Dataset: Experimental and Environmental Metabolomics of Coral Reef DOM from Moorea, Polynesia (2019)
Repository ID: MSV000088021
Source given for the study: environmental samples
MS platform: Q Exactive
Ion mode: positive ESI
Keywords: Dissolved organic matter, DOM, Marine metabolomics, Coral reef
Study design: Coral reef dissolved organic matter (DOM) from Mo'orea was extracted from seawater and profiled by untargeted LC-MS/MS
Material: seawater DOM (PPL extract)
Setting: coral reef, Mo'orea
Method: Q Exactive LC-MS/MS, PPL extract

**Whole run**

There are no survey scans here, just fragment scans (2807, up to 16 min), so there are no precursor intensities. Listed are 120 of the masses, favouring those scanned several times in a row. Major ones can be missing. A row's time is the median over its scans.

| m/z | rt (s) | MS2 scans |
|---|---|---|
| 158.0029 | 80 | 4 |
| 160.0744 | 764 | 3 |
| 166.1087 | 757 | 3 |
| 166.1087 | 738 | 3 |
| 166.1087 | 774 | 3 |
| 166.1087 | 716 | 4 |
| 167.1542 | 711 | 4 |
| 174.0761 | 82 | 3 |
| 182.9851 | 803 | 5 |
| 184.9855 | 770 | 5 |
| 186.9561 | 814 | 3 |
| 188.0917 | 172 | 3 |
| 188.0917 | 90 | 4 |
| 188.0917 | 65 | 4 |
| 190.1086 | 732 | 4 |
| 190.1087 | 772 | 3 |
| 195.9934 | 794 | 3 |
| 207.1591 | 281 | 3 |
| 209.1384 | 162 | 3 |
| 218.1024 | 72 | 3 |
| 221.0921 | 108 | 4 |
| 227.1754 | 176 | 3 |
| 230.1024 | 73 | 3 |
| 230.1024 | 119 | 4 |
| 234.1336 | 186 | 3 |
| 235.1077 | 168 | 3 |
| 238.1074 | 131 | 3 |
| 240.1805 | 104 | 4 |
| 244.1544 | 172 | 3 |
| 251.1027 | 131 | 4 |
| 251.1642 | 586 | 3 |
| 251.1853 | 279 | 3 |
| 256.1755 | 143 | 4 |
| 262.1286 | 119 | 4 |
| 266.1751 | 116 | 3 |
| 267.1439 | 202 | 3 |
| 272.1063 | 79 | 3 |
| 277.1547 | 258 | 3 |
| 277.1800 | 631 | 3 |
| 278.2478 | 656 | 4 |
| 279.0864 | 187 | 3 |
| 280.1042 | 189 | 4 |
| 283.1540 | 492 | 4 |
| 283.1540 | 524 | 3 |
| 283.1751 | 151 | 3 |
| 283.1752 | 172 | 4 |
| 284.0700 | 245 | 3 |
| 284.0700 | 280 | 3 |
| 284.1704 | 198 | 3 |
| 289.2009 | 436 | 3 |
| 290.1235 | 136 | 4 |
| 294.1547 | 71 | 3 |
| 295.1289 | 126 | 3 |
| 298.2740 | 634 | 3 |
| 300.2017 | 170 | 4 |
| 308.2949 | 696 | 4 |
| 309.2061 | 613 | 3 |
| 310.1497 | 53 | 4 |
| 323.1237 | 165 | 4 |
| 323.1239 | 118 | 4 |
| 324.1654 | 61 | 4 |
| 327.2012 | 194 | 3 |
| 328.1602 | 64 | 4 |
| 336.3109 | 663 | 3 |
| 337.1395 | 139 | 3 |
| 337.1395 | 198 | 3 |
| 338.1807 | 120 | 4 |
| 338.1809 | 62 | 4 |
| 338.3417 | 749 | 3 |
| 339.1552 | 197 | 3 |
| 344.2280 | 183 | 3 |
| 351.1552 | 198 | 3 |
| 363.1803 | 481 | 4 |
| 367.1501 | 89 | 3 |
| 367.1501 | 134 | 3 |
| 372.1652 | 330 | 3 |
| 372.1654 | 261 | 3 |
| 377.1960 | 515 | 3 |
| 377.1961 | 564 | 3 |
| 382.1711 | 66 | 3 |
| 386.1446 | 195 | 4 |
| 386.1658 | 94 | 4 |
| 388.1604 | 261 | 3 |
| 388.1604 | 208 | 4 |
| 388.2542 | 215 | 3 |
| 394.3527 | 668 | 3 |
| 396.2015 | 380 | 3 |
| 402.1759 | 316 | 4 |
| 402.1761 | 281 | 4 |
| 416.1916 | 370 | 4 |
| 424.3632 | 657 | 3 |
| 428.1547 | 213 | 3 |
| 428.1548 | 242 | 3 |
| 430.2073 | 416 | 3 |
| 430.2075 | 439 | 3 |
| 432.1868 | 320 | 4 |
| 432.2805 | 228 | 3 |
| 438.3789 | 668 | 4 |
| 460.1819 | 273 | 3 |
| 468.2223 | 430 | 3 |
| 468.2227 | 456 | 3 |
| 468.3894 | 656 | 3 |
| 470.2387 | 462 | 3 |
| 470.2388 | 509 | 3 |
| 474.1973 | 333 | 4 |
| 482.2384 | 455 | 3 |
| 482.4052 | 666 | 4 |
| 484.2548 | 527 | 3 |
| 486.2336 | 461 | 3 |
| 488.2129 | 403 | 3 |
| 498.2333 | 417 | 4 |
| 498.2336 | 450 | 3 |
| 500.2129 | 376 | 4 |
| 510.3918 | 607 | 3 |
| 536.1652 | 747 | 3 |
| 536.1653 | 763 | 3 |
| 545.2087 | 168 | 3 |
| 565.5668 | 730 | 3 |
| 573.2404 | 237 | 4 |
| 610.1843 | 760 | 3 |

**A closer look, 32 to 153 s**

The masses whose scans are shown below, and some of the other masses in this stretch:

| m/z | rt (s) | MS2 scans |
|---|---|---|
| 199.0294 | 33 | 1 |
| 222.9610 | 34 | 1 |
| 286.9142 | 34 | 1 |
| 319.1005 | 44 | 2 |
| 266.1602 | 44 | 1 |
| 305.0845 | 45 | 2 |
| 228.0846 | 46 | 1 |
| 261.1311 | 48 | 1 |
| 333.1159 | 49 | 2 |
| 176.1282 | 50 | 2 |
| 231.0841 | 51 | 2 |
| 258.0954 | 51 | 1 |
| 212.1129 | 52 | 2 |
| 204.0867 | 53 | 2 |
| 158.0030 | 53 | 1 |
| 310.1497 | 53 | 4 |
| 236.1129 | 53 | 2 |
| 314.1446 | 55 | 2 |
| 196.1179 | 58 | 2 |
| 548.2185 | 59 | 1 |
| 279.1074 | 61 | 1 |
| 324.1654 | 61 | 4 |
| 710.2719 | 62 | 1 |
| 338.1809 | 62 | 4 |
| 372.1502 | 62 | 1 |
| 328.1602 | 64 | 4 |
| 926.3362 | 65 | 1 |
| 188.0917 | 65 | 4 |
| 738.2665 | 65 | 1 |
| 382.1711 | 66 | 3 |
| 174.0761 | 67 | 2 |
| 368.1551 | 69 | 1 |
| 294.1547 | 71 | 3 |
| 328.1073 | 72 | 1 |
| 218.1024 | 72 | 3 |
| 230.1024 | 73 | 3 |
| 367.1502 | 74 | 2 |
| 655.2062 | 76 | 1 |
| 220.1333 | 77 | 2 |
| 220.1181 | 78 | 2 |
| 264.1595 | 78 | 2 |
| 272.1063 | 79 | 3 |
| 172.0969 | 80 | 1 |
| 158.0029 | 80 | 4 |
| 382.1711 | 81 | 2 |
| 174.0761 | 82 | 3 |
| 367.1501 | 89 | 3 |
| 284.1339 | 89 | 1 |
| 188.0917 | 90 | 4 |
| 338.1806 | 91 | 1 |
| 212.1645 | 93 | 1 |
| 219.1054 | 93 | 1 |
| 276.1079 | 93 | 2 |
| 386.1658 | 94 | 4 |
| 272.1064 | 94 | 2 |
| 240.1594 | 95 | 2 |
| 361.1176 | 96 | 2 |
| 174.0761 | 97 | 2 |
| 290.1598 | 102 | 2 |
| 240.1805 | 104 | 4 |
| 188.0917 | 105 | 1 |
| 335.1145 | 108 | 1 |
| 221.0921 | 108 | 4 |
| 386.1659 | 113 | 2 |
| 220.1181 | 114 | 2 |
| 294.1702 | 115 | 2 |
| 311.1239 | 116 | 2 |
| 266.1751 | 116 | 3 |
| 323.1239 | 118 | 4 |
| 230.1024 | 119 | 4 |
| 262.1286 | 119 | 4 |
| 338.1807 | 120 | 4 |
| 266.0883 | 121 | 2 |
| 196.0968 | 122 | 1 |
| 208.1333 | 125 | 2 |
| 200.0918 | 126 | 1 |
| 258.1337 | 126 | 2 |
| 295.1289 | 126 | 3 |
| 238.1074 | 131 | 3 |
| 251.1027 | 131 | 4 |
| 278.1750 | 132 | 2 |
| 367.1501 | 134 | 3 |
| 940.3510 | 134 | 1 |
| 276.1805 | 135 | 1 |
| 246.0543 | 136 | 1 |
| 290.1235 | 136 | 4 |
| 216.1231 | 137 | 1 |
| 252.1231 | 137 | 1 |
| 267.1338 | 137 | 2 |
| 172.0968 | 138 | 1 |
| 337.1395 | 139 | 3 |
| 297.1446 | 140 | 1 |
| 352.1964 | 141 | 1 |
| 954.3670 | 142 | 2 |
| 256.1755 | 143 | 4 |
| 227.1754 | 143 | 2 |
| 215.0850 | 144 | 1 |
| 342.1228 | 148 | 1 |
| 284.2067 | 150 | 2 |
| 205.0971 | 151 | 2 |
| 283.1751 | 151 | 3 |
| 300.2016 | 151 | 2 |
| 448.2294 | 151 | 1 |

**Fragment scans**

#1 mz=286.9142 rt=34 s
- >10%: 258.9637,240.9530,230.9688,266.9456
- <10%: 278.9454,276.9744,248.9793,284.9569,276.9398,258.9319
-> Likely inorganic or metal-containing ion. Estimated probability 0.65.

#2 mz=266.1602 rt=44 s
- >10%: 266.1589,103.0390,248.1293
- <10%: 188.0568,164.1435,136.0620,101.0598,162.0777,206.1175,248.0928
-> Tentative composition C11H24NO6+. A better scan would help confirm this.

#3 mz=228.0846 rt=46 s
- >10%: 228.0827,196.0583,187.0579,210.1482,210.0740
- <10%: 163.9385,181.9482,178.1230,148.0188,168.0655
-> Mass differences fit H2O to 210.0740, CH4O to 196.0583. Formula: undetermined. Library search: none.

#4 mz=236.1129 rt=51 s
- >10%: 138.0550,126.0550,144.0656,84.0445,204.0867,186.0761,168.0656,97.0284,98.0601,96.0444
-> [M+H]+ of C9H17NO6; probably Methyl 2-acetamido-2-deoxy-glucopyranoside, COC1OC(CO)C(O)C(O)C1NC(C)=O or a near isomer. Estimated probability 0.78. Class: Organooxygen compounds.
Peak formulas, by exact mass: 84.0445 = C4H6NO+ | 96.0444 = C5H6NO+ | 97.0284 = C5H5O2+ | 98.0601 = C5H8NO+ | 126.0550 = C6H8NO2+ | 138.0550 = C7H8NO2+ | 144.0656 = C6H10NO3+ (loss of C3H8O3) | 168.0656 = C8H10NO3+ | 186.0761 = C8H12NO4+ | 204.0867 = C8H14NO5+ (loss of CH4O)

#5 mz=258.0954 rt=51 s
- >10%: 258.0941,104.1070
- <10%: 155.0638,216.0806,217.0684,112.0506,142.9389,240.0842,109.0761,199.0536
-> Comes out with scan 4, and the two masses fit one molecule, C9H17NO6, as [M+H]+ there and [M+Na]+ here. [M+Na]+ of C9H17NO6; a weak lead is Methyl 2-acetamido-2-deoxy-glucopyranoside, COC1OC(CO)C(O)C(O)C1NC(C)=O or something close to it. Another ion of the same compound would help confirm this. Estimated probability 0.67.
Peak formulas, by exact mass: 104.1070 = C5H14NO+ | 217.0684 = C7H14NaO6+ (loss of C2H3N) | 240.0842 = C9H15NNaO5+ (loss of H2O) | 258.0941 = precursor

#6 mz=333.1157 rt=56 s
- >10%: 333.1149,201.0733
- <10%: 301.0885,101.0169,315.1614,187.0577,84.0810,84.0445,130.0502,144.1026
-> Mass differences fit CH4O to 301.0885, C5H8O4 to 201.0733, C6H10O4 to 187.0577. Low-mass fragments fit 130.0502 C5H8NO3+, 84.0810 C5H10N+, 84.0445 C4H6NO+. Possible markers: 84.0810 (lysine or pipecolate immonium), 84.0445 (glutamate or glutamine fragment). Formula: undetermined. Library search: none.

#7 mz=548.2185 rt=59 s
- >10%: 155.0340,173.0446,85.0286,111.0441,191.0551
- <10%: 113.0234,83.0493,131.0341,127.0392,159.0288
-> C20H38NO16+; most likely C20H34O16 as [M+NH4]+. No structure assigned. Estimated probability 0.99. Class: Organooxygen compounds.
Peak formulas, by exact mass: 83.0493 = C5H7O+ | 85.0286 = C4H5O2+ | 111.0441 = C6H7O2+ | 113.0234 = C5H5O3+ | 127.0392 = C6H7O3+ | 131.0341 = C5H7O4+ | 155.0340 = C7H7O4+ | 159.0288 = C6H7O5+ | 173.0446 = C7H9O5+ | 191.0551 = C7H11O6+

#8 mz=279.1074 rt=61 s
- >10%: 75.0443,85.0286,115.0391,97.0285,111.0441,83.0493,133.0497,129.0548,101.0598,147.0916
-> Composition C11H19O8+; not identified further. Estimated probability 0.97.
Peak formulas, by exact mass: 75.0443 = C3H7O2+ | 83.0493 = C5H7O+ | 85.0286 = C4H5O2+ | 97.0285 = C5H5O2+ | 101.0598 = C5H9O2+ | 111.0441 = C6H7O2+ | 115.0391 = C5H7O3+ | 129.0548 = C6H9O3+ | 133.0497 = C5H9O4+

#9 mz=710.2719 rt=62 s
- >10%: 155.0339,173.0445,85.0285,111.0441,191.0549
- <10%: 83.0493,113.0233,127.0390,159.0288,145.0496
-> Tentative composition C26H48NO21+. Estimated probability 0.54.
Peak formulas, by exact mass: 83.0493 = C5H7O+ | 85.0285 = C4H5O2+ | 111.0441 = C6H7O2+ | 113.0233 = C5H5O3+ | 127.0390 = C6H7O3+ | 145.0496 = C6H9O4+ | 155.0339 = C7H7O4+ | 159.0288 = C6H7O5+ | 173.0445 = C7H9O5+ | 191.0549 = C7H11O6+

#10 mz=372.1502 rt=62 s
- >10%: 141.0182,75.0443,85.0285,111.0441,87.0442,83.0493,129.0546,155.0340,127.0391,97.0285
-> [M+NH4]+ of C13H22O11; a weak lead is COC1OC(C(=O)O)C(OC2OC(C)C(O)C(O)C2O)C(O)C1O or something close to it. Estimated probability 0.51. Class: Organooxygen compounds.
Peak formulas, by exact mass: 75.0443 = C3H7O2+ | 83.0493 = C5H7O+ | 85.0285 = C4H5O2+ | 87.0442 = C4H7O2+ | 97.0285 = C5H5O2+ | 111.0441 = C6H7O2+ | 127.0391 = C6H7O3+ | 129.0546 = C6H9O3+ | 141.0182 = C6H5O4+ | 155.0340 = C7H7O4+

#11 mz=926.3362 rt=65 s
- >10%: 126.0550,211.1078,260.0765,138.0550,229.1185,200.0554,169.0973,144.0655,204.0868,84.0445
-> Low-mass fragments fit 169.0973 C8H13N2O2+, 144.0655 C6H10NO3+, 138.0550 C7H8NO2+, 126.0550 C6H8NO2+, 84.0445 C4H6NO+. Possible markers: 84.0445 (glutamate or glutamine fragment). Formula: undetermined. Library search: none.

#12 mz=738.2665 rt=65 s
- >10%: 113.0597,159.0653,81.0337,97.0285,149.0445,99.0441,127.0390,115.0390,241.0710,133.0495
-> C27H48NO22+; most likely C27H44O22 as [M+NH4]+. No structure assigned. Estimated probability 0.81.
Peak formulas, by exact mass: 81.0337 = C5H5O+ | 97.0285 = C5H5O2+ | 99.0441 = C5H7O2+ | 113.0597 = C6H9O2+ | 115.0390 = C5H7O3+ | 127.0390 = C6H7O3+ | 133.0495 = C5H9O4+ | 149.0445 = C5H9O5+ | 159.0653 = C7H11O4+ | 241.0710 = C11H13O6+

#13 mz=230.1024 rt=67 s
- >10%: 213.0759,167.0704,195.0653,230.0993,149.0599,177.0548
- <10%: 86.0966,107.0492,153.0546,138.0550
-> Composition C10H16NO5+; not identified further. Estimated probability 1.00.
Peak formulas, by exact mass: 86.0966 = C5H12N+ | 107.0492 = C7H7O+ | 138.0550 = C7H8NO2+ (loss of C3H8O3) | 149.0599 = C9H9O2+ | 153.0546 = C8H9O3+ (loss of C2H7NO2) | 167.0704 = C9H11O3+ (loss of CH5NO2) | 177.0548 = C10H9O3+ (loss of 2 H2O + NH3) | 195.0653 = C10H11O4+ (loss of H2O + NH3) | 213.0759 = C10H13O5+ (loss of NH3)

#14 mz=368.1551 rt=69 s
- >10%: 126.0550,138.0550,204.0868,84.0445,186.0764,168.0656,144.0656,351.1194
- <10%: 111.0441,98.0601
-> C14H26NO10+; most likely C14H25NO10 as [M+H]+. No structure assigned. Estimated probability 0.95.
Peak formulas, by exact mass: 84.0445 = C4H6NO+ | 98.0601 = C5H8NO+ | 111.0441 = C6H7O2+ | 126.0550 = C6H8NO2+ | 138.0550 = C7H8NO2+ | 144.0656 = C6H10NO3+ | 168.0656 = C8H10NO3+ | 186.0764 = C8H12NO4+ | 204.0868 = C8H14NO5+

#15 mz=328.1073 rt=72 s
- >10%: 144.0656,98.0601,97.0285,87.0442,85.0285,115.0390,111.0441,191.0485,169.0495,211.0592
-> Low-mass fragments fit 169.0495 C8H9O4+, 144.0656 C6H10NO3+, 115.0390 C5H7O3+, 111.0441 C6H7O2+, 98.0601 C5H8NO+, 97.0285 C5H5O2+, 87.0442 C4H7O2+, 85.0285 C4H5O2+. Formula: undetermined. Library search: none.

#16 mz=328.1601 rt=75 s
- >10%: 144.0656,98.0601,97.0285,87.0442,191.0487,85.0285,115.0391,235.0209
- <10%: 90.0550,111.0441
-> Composition C12H26NO9+; not identified further. Estimated probability 0.97. Class: Organooxygen compounds. A better scan would help confirm this.
Peak formulas, by exact mass: 85.0285 = C4H5O2+ | 87.0442 = C4H7O2+ | 97.0285 = C5H5O2+ | 111.0441 = C6H7O2+ | 115.0391 = C5H7O3+

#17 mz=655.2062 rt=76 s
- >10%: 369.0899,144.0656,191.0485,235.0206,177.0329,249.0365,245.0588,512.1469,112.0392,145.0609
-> Low-mass fragments fit 145.0609 C5H9N2O3+, 144.0656 C6H10NO3+, 112.0392 C5H6NO2+. Formula candidates: C31H35N4O10S+ 0.14. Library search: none.

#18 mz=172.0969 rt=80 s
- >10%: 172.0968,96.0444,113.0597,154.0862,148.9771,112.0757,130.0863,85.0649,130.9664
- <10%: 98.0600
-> Composition C8H14NO3+; not identified further. Estimated probability 0.99.
Peak formulas, by exact mass: 85.0649 = C5H9O+ (loss of C3H5NO2) | 96.0444 = C5H6NO+ (loss of C3H8O2) | 98.0600 = C5H8NO+ (loss of C3H6O2) | 112.0757 = C6H10NO+ (loss of C2H4O2) | 113.0597 = C6H9O2+ (loss of C2H5NO) | 130.0863 = C6H12NO2+ (loss of C2H2O) | 154.0862 = C8H12NO2+ (loss of H2O) | 172.0968 = precursor

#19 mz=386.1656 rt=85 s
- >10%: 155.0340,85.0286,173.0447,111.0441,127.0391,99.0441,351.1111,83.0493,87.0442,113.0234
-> C14H28NO11+; most likely C14H24O11 as [M+NH4]+. No structure assigned. Estimated probability 0.99. Class: Organooxygen compounds.
Peak formulas, by exact mass: 83.0493 = C5H7O+ | 85.0286 = C4H5O2+ | 87.0442 = C4H7O2+ | 99.0441 = C5H7O2+ | 111.0441 = C6H7O2+ | 113.0234 = C5H5O3+ | 127.0391 = C6H7O3+ | 155.0340 = C7H7O4+ | 173.0447 = C7H9O5+

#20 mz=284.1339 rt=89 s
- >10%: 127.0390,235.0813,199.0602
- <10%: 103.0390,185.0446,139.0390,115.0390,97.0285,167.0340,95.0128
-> C10H22NO8+; most likely C10H18O8 as [M+NH4]+. No structure assigned. Estimated probability 0.99. Class: Organooxygen compounds.
Peak formulas, by exact mass: 95.0128 = C5H3O2+ | 97.0285 = C5H5O2+ | 103.0390 = C4H7O3+ | 115.0390 = C5H7O3+ | 127.0390 = C6H7O3+ | 139.0390 = C7H7O3+ | 167.0340 = C8H7O4+ | 185.0446 = C8H9O5+ | 199.0602 = C9H11O5+ | 235.0813 = C9H15O7+
Chance of each structure for C10H18O8 [M+NH4]+: 16% COC(=O)C1(OC)CC(O)C(O)C(C(O)CO)O1 (in silico) | 4% COC1(C(=O)O)CC(O)CC(C(O)C(O)CO)O1 | 80% none of these

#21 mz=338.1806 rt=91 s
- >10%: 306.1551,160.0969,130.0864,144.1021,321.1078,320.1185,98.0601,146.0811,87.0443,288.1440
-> C14H28NO8+; most likely C14H27NO8 as [M+H]+. No structure assigned. Estimated probability 0.83.
Peak formulas, by exact mass: 87.0443 = C4H7O2+ | 98.0601 = C5H8NO+ | 130.0864 = C6H12NO2+ | 144.1021 = C7H14NO2+ | 146.0811 = C6H12NO3+ | 160.0969 = C7H14NO3+ | 288.1440 = C13H22NO6+ | 306.1551 = C13H24NO7+ (loss of CH4O)

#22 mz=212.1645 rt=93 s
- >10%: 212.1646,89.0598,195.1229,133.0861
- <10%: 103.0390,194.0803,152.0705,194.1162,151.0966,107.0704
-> Tentative composition C12H22NO2+.

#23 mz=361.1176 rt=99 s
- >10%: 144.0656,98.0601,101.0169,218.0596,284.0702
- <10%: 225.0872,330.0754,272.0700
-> C13H21N4O6S+; most likely C13H20N4O6S as [M+H]+. No structure assigned. Estimated probability 0.86. Class: Carboxylic acids and derivatives.
Peak formulas, by exact mass: 98.0601 = C5H8NO+ | 101.0169 = C3H5N2S+ | 144.0656 = C6H10NO3+ | 218.0596 = C7H12N3O3S+ | 225.0872 = C10H13N2O4+ | 272.0700 = C10H14N3O4S+ (loss of C3H7NO2) | 284.0702 = C11H14N3O4S+ (loss of C2H7NO2) | 330.0754 = C12H16N3O6S+ (loss of CH5N)

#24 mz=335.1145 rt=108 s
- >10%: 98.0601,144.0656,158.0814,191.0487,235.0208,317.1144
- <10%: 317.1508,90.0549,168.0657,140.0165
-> Low-mass fragments fit 168.0657 C8H10NO3+, 144.0656 C6H10NO3+, 98.0601 C5H8NO+, 90.0549 C3H8NO2+. Formula: undetermined. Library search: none.

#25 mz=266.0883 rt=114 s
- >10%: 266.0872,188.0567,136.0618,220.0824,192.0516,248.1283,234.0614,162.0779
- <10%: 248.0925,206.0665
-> C10H12N5O4+; most likely C10H11N5O4 as [M+H]+. No structure assigned. Estimated probability 0.95. Class: Carboxylic acids and derivatives.
Peak formulas, by exact mass: 136.0618 = C5H6N5+ | 162.0779 = C7H8N5+ | 188.0567 = C8H6N5O+ (loss of C2H6O3) | 192.0516 = C7H6N5O2+ (loss of C3H6O2) | 206.0665 = C8H8N5O2+ (loss of C2H4O2) | 220.0824 = C9H10N5O2+ (loss of CH2O2) | 234.0614 = C9H8N5O3+ (loss of CH4O) | 266.0872 = precursor
Chance of each structure for C10H11N5O4 [M+H]+: 10% COC(=O)CC(Nc1ncnc2nc[nH]c12)C(=O)O (in silico) | 4% 2-(7H-purin-6-ylamino)pentanedioic acid, O=C(O)CCC(Nc1ncnc2nc[nH]c12)C(=O)O | 86% none of these

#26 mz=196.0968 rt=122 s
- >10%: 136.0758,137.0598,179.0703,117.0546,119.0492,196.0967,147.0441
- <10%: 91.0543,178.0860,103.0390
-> [M+H]+ of C10H13NO3. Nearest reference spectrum Tyrosine methyl ester, O(C)C(=O)C(N)Cc1ccc(O)cc1; the fit is partial, so an isomer is as likely. (Organic acids and derivatives > Carboxylic acids and derivatives).
Peak formulas, by exact mass: 91.0543 = C7H7+ | 119.0492 = C8H7O+ (loss of C2H7NO2) | 136.0758 = C8H10NO+ (loss of C2H4O2) | 137.0598 = C8H9O2+ (loss of C2H5NO) | 147.0441 = C9H7O2+ | 179.0703 = C10H11O3+ (loss of NH3) | 196.0967 = precursor

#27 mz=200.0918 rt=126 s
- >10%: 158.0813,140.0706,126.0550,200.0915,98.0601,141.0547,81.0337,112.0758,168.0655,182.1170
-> Composition C9H14NO4+; not identified further. Estimated probability 1.00.
Peak formulas, by exact mass: 81.0337 = C5H5O+ | 98.0601 = C5H8NO+ | 112.0758 = C6H10NO+ (loss of C3H4O3) | 126.0550 = C6H8NO2+ (loss of C3H6O2) | 140.0706 = C7H10NO2+ (loss of C2H4O2) | 141.0547 = C7H9O3+ (loss of C2H5NO) | 158.0813 = C7H12NO3+ (loss of C2H2O) | 168.0655 = C8H10NO3+ (loss of CH4O) | 200.0915 = precursor

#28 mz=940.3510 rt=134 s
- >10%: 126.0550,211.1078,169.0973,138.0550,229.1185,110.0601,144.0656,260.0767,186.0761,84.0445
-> Low-mass fragments fit 169.0973 C8H13N2O2+, 144.0656 C6H10NO3+, 138.0550 C7H8NO2+, 126.0550 C6H8NO2+, 110.0601 C6H8NO+, 84.0445 C4H6NO+. Possible markers: 84.0445 (glutamate or glutamine fragment). Formula: undetermined. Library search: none.

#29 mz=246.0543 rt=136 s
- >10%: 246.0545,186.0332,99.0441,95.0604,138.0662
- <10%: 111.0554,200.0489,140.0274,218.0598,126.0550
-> Tentative composition C8H12N3O4S+. Estimated probability 0.84.
Peak formulas, by exact mass: 95.0604 = C5H7N2+ | 99.0441 = C5H7O2+ | 111.0554 = C5H7N2O+ | 126.0550 = C6H8NO2+ | 138.0662 = C6H8N3O+ | 140.0274 = C5H6N3S+ | 186.0332 = C6H8N3O2S+ (loss of C2H4O2) | 200.0489 = C7H10N3O2S+ (loss of CH2O2) | 218.0598 = C7H12N3O3S+ (loss of CO) | 246.0545 = precursor

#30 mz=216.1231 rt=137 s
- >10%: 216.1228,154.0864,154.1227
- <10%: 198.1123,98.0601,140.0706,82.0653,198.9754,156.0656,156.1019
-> C10H18NO4+; most likely C10H17NO4 as [M+H]+. No structure assigned. Estimated probability 0.85.
Peak formulas, by exact mass: 82.0653 = C5H8N+ | 98.0601 = C5H8NO+ | 140.0706 = C7H10NO2+ (loss of C3H8O2) | 154.0864 = C8H12NO2+ (loss of C2H6O2) | 154.1227 = C9H16NO+ (loss of CH2O3) | 156.0656 = C7H10NO3+ (loss of C3H8O) | 156.1019 = C8H14NO2+ (loss of C2H4O2) | 198.1123 = C10H16NO3+ (loss of H2O) | 216.1228 = precursor

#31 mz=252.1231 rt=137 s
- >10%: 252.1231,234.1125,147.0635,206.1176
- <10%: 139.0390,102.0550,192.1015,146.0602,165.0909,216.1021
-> Composition C13H18NO4+; not identified further. Estimated probability 1.00.
Peak formulas, by exact mass: 102.0550 = C4H8NO2+ | 139.0390 = C7H7O3+ | 146.0602 = C9H8NO+ | 165.0909 = C10H13O2+ (loss of C3H5NO2) | 192.1015 = C11H14NO2+ (loss of C2H4O2) | 206.1176 = C12H16NO2+ (loss of CH2O2) | 216.1021 = C13H14NO2+ (loss of 2 H2O) | 234.1125 = C13H16NO3+ (loss of H2O) | 252.1231 = precursor

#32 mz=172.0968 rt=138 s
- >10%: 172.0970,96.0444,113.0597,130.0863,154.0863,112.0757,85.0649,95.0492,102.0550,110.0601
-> Composition C8H14NO3+; not identified further. Estimated probability 0.99.
Peak formulas, by exact mass: 85.0649 = C5H9O+ (loss of C3H5NO2) | 95.0492 = C6H7O+ (loss of C2H7NO2) | 96.0444 = C5H6NO+ (loss of C3H8O2) | 102.0550 = C4H8NO2+ (loss of C4H6O) | 110.0601 = C6H8NO+ (loss of C2H6O2) | 112.0757 = C6H10NO+ (loss of C2H4O2) | 113.0597 = C6H9O2+ (loss of C2H5NO) | 130.0863 = C6H12NO2+ (loss of C2H2O) | 154.0863 = C8H12NO2+ (loss of H2O) | 172.0970 = precursor

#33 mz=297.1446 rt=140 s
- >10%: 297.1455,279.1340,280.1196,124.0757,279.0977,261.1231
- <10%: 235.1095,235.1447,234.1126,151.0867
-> Composition C14H21N2O5+; not identified further. Estimated probability 0.99.
Peak formulas, by exact mass: 124.0757 = C7H10NO+ | 151.0867 = C8H11N2O+ | 234.1126 = C13H16NO3+ (loss of CH5NO2) | 235.1447 = C13H19N2O2+ (loss of CH2O3) | 261.1231 = C14H17N2O3+ (loss of 2 H2O) | 279.1340 = C14H19N2O4+ (loss of H2O) | 297.1455 = precursor

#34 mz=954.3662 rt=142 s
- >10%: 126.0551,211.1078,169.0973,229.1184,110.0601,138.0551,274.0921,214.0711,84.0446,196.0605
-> Low-mass fragments fit 169.0973 C8H13N2O2+, 138.0551 C7H8NO2+, 126.0551 C6H8NO2+, 110.0601 C6H8NO+, 84.0446 C4H6NO+. Possible markers: 84.0446 (glutamate or glutamine fragment). Formula: undetermined. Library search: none.

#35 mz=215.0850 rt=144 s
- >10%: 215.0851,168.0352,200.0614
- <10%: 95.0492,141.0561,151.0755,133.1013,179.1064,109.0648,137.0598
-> Low-mass fragments fit 151.0755 C9H11O2+, 137.0598 C8H9O2+, 133.1013 C10H13+, 109.0648 C7H9O+, 95.0492 C6H7O+. Formula candidates: C9H15N2O2S+ 0.31. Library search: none.

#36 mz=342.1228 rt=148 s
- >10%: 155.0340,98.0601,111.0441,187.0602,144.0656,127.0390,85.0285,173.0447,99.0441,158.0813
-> Low-mass fragments fit 158.0813 C7H12NO3+, 155.0340 C7H7O4+, 144.0656 C6H10NO3+, 127.0390 C6H7O3+, 111.0441 C6H7O2+, 99.0441 C5H7O2+, 98.0601 C5H8NO+, 85.0285 C4H5O2+. Formula: undetermined. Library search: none.

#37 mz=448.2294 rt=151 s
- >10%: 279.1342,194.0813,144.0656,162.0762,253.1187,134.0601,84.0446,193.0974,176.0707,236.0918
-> Low-mass fragments fit 162.0762 C6H12NO4+, 144.0656 C6H10NO3+, 84.0446 C4H6NO+. Possible markers: 84.0446 (glutamate or glutamine fragment). Formula candidates: C19H34N3O9+ 0.46. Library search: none.

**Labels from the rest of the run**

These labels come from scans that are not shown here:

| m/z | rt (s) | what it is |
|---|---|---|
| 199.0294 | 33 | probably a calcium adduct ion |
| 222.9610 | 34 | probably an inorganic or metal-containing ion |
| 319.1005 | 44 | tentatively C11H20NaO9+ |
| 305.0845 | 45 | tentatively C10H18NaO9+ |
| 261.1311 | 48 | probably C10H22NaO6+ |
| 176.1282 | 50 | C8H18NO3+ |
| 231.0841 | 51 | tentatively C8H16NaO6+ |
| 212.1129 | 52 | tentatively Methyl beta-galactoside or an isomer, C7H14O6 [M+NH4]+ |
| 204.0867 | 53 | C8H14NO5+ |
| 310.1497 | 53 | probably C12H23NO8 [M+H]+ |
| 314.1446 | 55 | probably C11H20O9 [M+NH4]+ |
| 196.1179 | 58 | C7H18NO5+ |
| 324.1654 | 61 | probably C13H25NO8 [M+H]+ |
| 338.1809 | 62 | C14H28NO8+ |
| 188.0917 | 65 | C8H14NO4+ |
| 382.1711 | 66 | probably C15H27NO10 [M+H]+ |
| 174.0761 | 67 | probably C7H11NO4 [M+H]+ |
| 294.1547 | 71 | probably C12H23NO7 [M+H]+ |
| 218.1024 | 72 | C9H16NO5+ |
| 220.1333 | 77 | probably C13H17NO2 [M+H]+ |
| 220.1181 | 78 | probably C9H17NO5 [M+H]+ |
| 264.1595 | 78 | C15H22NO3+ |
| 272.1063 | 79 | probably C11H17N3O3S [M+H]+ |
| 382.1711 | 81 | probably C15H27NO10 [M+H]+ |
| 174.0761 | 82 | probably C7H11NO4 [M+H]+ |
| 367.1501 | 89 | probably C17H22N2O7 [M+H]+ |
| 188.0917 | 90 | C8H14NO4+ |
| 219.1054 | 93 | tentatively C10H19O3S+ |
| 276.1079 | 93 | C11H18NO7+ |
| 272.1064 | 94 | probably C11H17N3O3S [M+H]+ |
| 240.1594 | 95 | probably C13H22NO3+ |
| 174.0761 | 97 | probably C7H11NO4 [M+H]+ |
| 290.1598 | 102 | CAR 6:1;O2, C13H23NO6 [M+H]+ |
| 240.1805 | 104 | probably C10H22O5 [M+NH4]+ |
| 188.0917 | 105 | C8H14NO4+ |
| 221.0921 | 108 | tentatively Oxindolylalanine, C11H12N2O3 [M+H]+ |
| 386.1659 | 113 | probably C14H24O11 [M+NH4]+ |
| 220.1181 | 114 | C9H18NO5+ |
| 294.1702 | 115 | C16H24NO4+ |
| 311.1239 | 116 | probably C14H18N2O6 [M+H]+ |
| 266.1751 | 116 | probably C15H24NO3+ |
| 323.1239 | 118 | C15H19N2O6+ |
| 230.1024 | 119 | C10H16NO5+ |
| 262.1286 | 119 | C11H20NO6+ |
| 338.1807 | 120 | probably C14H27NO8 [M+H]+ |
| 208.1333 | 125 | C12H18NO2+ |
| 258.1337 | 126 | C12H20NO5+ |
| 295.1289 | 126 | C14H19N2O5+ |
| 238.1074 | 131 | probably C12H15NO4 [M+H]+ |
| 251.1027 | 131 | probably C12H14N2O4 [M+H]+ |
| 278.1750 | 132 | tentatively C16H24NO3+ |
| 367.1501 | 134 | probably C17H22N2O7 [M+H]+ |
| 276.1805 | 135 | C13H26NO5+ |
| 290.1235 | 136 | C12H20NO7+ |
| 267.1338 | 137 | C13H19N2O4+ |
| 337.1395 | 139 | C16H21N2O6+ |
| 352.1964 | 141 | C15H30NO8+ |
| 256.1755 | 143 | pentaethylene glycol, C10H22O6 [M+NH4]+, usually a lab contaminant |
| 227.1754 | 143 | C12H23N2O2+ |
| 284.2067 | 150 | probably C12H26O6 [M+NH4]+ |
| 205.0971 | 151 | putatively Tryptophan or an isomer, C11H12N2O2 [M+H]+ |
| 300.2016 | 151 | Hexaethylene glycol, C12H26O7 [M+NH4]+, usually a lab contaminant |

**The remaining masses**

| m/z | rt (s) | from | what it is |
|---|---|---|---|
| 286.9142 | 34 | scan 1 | probably an inorganic or metal-containing ion |
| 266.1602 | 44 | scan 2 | tentatively C11H24NO6+ |
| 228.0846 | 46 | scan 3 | not assigned |
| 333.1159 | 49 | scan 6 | not assigned |
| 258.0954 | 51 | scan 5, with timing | probably [M+Na]+ of the molecule that gives 236.1129 (likely Methyl 2-acetamido-2-deoxy-glucopyranoside or an isomer) |
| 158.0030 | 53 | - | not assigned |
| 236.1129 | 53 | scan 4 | likely Methyl 2-acetamido-2-deoxy-glucopyranoside or an isomer, C9H17NO6 [M+H]+ |
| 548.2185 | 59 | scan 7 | probably C20H34O16 [M+NH4]+ |
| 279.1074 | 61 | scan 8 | C11H19O8+ |
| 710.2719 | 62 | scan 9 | tentatively C26H48NO21+ |
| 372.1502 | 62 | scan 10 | tentatively COC1OC(C(=O)O)C(OC2OC(C)C(O)C(O)C2O)C(O)C1O or an isomer, C13H22O11 [M+NH4]+ |
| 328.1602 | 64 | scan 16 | probably C12H26NO9+ |
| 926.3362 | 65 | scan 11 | not assigned |
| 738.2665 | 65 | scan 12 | probably C27H44O22 [M+NH4]+ |
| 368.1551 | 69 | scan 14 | probably C14H25NO10 [M+H]+ |
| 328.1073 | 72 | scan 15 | not assigned |
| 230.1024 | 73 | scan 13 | C10H16NO5+ |
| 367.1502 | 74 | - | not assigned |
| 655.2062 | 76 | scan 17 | not assigned |
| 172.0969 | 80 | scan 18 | C8H14NO3+ |
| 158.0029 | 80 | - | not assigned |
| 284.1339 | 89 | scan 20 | probably C10H18O8 [M+NH4]+ |
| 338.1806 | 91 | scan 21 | probably C14H27NO8 [M+H]+ |
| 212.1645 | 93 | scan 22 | tentatively C12H22NO2+ |
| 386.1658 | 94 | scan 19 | probably C14H24O11 [M+NH4]+ |
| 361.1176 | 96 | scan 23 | probably C13H20N4O6S [M+H]+ |
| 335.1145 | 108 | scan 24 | not assigned |
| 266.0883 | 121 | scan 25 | probably C10H11N5O4 [M+H]+ |
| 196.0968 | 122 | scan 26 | tentatively Tyrosine methyl ester or an isomer, C10H13NO3 [M+H]+ |
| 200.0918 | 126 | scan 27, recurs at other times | C9H14NO4+ (perhaps background, or a peak's tail) |
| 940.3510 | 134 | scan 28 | not assigned |
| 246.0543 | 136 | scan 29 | tentatively C8H12N3O4S+ |
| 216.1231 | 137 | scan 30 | probably C10H17NO4 [M+H]+ |
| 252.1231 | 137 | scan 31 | C13H18NO4+ |
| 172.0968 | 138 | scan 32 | C8H14NO3+ |
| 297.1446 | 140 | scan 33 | C14H21N2O5+ |
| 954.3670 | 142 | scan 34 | not assigned |
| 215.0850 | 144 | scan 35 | not assigned |
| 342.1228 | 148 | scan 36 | not assigned |
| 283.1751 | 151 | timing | probably [M+H]+ of the molecule that gives 300.2016 (Hexaethylene glycol), usually a lab contaminant |
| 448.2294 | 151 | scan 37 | not assigned |

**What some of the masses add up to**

- At 53 s, 2 masses probably come from one molecule, likely Methyl 2-acetamido-2-deoxy-glucopyranoside or an isomer (C9H17NO6): 236.1129 [M+H]+ and 258.0954 [M+Na]+.
- At 151 s, 2 masses probably come from one molecule, Hexaethylene glycol (C12H26O7), usually a lab contaminant: 300.2016 [M+NH4]+ and 283.1751 [M+H]+.